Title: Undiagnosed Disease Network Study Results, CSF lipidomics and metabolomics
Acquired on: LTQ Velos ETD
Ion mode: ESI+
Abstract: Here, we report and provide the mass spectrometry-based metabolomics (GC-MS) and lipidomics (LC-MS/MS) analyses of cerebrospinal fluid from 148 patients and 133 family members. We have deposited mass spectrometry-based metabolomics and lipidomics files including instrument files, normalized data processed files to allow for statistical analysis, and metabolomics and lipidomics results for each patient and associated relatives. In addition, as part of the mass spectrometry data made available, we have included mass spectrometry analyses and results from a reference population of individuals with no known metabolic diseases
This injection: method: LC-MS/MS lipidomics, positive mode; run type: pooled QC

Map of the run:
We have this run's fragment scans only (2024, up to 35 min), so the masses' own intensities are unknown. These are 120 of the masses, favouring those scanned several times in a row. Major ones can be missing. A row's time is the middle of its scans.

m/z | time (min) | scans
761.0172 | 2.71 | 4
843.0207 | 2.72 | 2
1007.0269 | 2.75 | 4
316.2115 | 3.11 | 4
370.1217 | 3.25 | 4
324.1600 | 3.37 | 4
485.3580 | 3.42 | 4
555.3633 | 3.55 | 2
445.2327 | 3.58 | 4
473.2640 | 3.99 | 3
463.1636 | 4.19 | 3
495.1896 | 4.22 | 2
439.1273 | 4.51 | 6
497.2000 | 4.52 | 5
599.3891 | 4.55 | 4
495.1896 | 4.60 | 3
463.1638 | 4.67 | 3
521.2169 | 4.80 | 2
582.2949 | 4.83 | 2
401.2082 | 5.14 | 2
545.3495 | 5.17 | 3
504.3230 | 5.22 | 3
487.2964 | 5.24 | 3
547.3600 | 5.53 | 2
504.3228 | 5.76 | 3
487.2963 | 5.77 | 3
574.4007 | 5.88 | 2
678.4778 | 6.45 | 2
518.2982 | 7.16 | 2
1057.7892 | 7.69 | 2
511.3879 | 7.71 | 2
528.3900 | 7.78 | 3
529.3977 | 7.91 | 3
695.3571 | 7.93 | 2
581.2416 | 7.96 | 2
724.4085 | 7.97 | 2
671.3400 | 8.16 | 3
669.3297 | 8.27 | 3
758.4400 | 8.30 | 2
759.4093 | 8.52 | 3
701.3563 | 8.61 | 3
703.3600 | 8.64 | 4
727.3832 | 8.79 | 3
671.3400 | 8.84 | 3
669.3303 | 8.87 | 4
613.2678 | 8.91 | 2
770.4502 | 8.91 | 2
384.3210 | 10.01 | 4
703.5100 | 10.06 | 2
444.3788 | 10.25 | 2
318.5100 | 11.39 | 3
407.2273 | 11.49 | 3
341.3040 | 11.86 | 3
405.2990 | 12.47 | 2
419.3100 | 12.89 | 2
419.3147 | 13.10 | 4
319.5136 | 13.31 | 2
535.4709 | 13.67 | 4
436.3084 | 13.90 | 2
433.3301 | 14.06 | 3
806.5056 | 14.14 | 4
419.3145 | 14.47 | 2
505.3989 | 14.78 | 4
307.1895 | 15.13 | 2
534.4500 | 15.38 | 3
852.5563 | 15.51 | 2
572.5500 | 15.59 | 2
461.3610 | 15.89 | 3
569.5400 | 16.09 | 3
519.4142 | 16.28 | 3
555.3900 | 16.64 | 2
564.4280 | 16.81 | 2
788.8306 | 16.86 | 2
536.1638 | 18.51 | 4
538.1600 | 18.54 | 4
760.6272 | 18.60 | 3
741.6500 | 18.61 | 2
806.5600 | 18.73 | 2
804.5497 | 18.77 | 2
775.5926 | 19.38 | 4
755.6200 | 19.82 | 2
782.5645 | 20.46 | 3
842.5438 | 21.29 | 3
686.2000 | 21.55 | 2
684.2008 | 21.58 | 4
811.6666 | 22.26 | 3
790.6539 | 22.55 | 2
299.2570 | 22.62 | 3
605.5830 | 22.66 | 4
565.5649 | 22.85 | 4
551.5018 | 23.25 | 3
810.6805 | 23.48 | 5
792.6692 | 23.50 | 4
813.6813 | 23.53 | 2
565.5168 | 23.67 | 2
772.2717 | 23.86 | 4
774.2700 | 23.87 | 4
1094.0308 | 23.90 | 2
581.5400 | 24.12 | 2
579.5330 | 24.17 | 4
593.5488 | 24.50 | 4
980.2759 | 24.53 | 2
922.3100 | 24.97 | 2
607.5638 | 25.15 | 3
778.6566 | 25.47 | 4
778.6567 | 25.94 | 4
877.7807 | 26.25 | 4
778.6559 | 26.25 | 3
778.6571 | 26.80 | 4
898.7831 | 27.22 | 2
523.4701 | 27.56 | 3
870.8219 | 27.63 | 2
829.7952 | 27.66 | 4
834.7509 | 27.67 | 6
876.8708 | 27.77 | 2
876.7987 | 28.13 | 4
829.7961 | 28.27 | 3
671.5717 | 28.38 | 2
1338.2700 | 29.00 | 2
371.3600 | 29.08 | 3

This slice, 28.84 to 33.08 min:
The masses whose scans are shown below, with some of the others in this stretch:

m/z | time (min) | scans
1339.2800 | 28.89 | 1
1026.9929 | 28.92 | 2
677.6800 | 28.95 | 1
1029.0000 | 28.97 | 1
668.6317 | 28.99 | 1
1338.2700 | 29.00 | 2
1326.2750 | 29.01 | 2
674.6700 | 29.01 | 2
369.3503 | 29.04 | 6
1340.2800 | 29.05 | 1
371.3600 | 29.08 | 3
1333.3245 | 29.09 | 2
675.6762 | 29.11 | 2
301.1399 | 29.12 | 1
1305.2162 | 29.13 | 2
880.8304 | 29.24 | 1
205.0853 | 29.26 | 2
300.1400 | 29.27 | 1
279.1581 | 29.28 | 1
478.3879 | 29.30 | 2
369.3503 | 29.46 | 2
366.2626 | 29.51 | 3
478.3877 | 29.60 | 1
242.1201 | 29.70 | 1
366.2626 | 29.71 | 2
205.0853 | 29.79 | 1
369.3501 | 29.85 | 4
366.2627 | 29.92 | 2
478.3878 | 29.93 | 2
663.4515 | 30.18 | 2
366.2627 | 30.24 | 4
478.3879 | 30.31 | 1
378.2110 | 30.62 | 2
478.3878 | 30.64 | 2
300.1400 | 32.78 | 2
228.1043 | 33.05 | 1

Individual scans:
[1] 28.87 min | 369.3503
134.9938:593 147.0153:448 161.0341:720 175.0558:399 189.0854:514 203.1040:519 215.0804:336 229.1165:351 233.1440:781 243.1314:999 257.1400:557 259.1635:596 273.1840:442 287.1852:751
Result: Composition C27H45+; not identified further. This scan alone may not settle the call. Much of the strong signal is not assigned to this ion.

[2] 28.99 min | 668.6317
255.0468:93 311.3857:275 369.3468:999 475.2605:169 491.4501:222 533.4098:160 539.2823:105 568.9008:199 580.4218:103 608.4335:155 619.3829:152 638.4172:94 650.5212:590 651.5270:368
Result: Best ion formula, uncertain: C45H82NO2+. Much of the strong signal is not assigned to this ion.

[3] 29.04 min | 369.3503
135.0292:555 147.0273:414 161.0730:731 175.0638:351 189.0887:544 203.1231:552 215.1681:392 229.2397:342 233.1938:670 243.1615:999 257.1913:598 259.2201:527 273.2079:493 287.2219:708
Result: Best ion formula, uncertain: C27H45+. This scan alone may not settle the call. Much of the strong signal is not assigned to this ion.

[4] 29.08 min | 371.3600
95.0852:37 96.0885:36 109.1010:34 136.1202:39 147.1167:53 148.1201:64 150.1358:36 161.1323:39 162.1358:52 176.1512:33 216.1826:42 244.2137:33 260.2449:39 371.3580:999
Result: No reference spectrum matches. Formula: undetermined. By mass alone: 161.1323 C12H17+, 147.1167 C11H15+, 109.1010 C8H13+, 95.0852 C7H11+.

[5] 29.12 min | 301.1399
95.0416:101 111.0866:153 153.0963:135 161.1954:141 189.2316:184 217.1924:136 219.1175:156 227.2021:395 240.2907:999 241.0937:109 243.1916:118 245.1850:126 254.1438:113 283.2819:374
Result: Composition C16H22NaO4+; not identified further. Another ion of the same compound would help confirm this.

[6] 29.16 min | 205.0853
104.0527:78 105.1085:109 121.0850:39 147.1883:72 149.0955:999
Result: Best ion formula, uncertain: C12H13O3+.
Peaks: 149.0955 = C10H13O+ (loss of C2O2)
Structure candidates for C12H12O3 [M+H]+, most likely first: 0.34 4-ethyl-7-methoxycoumarin, CCc1cc(=O)oc2cc(OC)ccc12 | 0.66 other

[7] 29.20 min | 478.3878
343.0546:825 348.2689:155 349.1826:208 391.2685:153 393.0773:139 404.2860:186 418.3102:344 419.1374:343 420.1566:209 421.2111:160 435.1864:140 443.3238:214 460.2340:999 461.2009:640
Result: Best ion formula, uncertain: C29H52NO4+. This scan alone may not settle the call. Much of the strong signal is not assigned to this ion.

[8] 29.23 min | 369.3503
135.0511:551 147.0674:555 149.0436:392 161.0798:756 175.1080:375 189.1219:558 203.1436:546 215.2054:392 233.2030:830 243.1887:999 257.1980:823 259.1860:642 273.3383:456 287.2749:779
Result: Composition C27H45+; not identified further. This scan alone may not settle the call. Much of the strong signal is not assigned to this ion.

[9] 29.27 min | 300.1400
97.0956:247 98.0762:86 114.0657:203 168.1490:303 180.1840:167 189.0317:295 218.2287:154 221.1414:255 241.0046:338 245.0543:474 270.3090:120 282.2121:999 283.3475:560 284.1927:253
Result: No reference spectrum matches. Formula: undetermined.

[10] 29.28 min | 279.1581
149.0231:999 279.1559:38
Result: Likely formula C16H22O4 ([M+H]+, ion C16H23O4+). This scan alone may not settle the call.
Peaks: 279.1559 = C16H23O4+ (precursor) | 149.0231 = C8H5O3+
Structure candidates for C16H22O4 [M+H]+, most likely first: 0.27 Dibutyl phthalate, CCCCOC(=O)c1ccccc1C(=O)OCCCC | 0.06 Diisobutyl phthalate, CC(C)COC(=O)c1ccccc1C(=O)OCC(C)C | 0.05 Octyl hydrogen phthalate, CCCCCCCCOC(=O)c1ccccc1C(=O)O | 0.62 other

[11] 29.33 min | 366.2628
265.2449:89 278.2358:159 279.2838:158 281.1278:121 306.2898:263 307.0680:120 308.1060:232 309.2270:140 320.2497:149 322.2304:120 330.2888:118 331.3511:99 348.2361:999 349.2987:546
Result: Best ion formula, uncertain: C21H36NO4+. Much of the strong signal is not assigned to this ion.

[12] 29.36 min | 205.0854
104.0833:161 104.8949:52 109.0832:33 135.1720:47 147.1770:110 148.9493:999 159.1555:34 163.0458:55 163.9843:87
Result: Best ion formula, uncertain: C12H13O3+. This scan alone may not settle the call. Much of the strong signal is not assigned to this ion.

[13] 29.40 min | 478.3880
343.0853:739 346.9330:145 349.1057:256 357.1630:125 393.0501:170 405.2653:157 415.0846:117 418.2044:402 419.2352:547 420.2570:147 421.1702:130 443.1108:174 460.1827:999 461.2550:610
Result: Best ion formula, uncertain: C29H52NO4+. Much of the strong signal is not assigned to this ion.

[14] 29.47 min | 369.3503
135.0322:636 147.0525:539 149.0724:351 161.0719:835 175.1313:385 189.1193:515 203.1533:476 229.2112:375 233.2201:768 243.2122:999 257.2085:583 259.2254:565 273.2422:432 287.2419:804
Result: Composition C27H45+; not identified further. This scan alone may not settle the call. Much of the strong signal is not assigned to this ion.

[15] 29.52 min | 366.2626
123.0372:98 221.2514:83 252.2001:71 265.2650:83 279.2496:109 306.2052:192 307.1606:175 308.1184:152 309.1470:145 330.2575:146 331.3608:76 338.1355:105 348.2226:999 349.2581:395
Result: Best ion formula, uncertain: C21H36NO4+. Much of the strong signal is not assigned to this ion.

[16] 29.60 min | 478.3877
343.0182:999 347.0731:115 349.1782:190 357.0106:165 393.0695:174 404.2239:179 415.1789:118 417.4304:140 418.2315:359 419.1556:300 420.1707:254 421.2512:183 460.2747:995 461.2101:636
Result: Best ion formula, uncertain: C29H52NO4+. Much of the strong signal is not assigned to this ion.

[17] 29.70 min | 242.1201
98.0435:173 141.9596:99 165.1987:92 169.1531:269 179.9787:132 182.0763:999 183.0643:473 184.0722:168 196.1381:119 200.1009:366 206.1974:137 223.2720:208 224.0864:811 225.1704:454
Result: Best ion formula, uncertain: C12H20NO2S+. Much of the strong signal is not assigned to this ion.

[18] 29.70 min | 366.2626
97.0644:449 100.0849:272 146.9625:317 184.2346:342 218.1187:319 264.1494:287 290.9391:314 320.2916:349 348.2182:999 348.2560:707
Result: Best ion formula, uncertain: C21H36NO4+.

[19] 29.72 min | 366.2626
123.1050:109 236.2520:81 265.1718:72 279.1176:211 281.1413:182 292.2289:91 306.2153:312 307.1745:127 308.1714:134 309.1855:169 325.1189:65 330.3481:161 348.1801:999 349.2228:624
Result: Best ion formula, uncertain: C21H36NO4+. This scan alone may not settle the call. Much of the strong signal is not assigned to this ion.

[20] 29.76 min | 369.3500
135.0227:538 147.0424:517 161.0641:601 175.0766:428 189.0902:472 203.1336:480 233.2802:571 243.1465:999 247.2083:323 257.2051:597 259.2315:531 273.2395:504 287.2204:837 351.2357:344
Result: Composition C27H45+; not identified further. This scan alone may not settle the call. Much of the strong signal is not assigned to this ion.

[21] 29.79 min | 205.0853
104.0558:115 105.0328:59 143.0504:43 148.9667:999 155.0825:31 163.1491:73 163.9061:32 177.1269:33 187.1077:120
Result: Best ion formula, uncertain: C12H13O3+. This scan alone may not settle the call. Much of the strong signal is not assigned to this ion.

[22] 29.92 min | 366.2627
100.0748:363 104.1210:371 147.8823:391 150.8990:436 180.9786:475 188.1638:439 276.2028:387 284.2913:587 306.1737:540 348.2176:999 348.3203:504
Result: Best ion formula, uncertain: C21H36NO4+.

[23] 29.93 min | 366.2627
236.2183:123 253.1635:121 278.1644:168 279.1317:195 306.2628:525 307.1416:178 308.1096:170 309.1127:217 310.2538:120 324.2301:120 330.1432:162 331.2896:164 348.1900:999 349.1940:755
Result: Best ion formula, uncertain: C21H36NO4+. This scan alone may not settle the call. Much of the strong signal is not assigned to this ion.

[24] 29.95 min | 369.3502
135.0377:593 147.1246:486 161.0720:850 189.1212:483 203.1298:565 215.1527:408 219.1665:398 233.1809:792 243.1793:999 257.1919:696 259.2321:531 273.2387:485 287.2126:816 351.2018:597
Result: Composition C27H45+; not identified further. This scan alone may not settle the call. Much of the strong signal is not assigned to this ion.

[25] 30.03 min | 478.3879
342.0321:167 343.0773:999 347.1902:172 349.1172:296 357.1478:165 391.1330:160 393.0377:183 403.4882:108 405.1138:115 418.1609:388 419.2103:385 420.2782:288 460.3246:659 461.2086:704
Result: Best ion formula, uncertain: C29H52NO4+. Much of the strong signal is not assigned to this ion.

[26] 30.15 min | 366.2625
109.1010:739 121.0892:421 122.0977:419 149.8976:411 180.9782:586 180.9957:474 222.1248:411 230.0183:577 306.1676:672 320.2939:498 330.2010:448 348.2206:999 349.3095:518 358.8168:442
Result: Best ion formula, uncertain: C21H36NO4+. This scan alone may not settle the call.

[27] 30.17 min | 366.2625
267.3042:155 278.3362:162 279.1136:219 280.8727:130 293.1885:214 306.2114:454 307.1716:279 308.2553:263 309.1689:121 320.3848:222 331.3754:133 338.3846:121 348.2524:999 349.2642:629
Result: Best ion formula, uncertain: C21H36NO4+.

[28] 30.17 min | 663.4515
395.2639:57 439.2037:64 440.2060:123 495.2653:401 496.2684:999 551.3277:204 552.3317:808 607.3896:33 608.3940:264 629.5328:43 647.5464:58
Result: Composition C42H64O4P+; not identified further.

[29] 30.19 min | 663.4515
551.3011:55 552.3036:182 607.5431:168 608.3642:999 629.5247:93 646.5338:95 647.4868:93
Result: Composition C42H64O4P+; not identified further. This scan alone may not settle the call. Much of the strong signal is not assigned to this ion.

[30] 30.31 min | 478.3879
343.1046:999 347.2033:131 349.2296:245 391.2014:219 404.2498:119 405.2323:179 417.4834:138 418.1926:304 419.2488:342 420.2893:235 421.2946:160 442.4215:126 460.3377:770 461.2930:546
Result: Best ion formula, uncertain: C29H52NO4+. Much of the strong signal is not assigned to this ion.

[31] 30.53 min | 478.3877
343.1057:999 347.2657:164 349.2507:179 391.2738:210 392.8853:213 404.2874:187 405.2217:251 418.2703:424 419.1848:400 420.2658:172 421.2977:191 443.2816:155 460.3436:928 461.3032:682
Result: Best ion formula, uncertain: C29H52NO4+. This scan alone may not settle the call. Much of the strong signal is not assigned to this ion.

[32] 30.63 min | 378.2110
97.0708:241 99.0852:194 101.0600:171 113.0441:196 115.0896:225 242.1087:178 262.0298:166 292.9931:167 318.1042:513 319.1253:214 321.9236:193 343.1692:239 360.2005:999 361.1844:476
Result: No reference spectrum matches. Formula: undetermined. Mass differences fit NH3 to 361.1844, H2O to 360.2005. By mass alone: 101.0600 C5H9O2+.

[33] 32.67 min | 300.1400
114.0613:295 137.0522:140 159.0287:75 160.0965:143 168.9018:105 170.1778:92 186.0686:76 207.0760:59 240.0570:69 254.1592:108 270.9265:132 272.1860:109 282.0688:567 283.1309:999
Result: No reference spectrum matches. Formula: undetermined. By mass alone: 160.0965 C7H14NO3+.

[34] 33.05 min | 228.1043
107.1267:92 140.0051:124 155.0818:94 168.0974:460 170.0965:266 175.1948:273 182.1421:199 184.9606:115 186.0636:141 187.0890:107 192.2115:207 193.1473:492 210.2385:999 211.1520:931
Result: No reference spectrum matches. Formula: undetermined.

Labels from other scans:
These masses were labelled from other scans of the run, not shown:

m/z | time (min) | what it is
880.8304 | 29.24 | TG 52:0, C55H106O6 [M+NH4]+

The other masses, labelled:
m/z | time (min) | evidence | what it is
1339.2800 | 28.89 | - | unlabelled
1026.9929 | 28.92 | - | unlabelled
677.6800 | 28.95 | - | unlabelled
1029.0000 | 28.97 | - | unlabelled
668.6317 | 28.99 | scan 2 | tentatively C45H82NO2+ (the spectrum may be mixed)
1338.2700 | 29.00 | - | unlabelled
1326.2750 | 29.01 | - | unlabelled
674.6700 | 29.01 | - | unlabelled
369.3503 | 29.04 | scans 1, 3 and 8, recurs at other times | probably C27H45+ (the spectrum may be mixed) (perhaps background, or a peak's tail)
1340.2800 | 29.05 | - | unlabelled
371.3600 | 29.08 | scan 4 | unlabelled
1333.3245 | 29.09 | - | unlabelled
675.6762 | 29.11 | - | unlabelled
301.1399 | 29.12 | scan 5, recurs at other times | probably C16H22NaO4+ (perhaps background, or a peak's tail)
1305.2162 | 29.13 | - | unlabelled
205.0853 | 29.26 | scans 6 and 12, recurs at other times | tentatively C12H13O3+ (perhaps background, or a peak's tail)
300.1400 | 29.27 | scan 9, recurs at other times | unlabelled (perhaps background, or a peak's tail)
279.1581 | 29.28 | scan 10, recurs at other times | probably C16H22O4 [M+H]+ (perhaps background, or a peak's tail)
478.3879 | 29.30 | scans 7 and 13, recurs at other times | tentatively C29H52NO4+ (the spectrum may be mixed) (perhaps background, or a peak's tail)
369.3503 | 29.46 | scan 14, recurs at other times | probably C27H45+ (the spectrum may be mixed) (perhaps background, or a peak's tail)
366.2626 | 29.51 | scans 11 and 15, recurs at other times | tentatively C21H36NO4+ (the spectrum may be mixed) (perhaps background, or a peak's tail)
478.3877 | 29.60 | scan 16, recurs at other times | tentatively C29H52NO4+ (the spectrum may be mixed) (perhaps background, or a peak's tail)
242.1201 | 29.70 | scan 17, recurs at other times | tentatively C12H20NO2S+ (the spectrum may be mixed) (perhaps background, or a peak's tail)
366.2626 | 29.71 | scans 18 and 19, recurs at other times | tentatively C21H36NO4+ (perhaps background, or a peak's tail)
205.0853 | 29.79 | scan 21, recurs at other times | tentatively C12H13O3+ (the spectrum may be mixed) (perhaps background, or a peak's tail)
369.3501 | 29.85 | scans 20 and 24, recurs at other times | probably C27H45+ (the spectrum may be mixed) (perhaps background, or a peak's tail)
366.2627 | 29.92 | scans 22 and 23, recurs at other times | tentatively C21H36NO4+ (perhaps background, or a peak's tail)
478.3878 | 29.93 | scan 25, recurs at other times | tentatively C29H52NO4+ (the spectrum may be mixed) (perhaps background, or a peak's tail)
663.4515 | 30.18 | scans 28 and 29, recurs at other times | probably C42H64O4P+ (perhaps background, or a peak's tail)
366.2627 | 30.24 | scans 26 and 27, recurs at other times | tentatively C21H36NO4+ (perhaps background, or a peak's tail)
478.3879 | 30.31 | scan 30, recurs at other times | tentatively C29H52NO4+ (the spectrum may be mixed) (perhaps background, or a peak's tail)
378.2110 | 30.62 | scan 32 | unlabelled
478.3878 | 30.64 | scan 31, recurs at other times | tentatively C29H52NO4+ (the spectrum may be mixed) (perhaps background, or a peak's tail)
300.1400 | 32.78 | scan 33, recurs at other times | unlabelled (perhaps background, or a peak's tail)
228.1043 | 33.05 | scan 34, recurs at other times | unlabelled (perhaps background, or a peak's tail)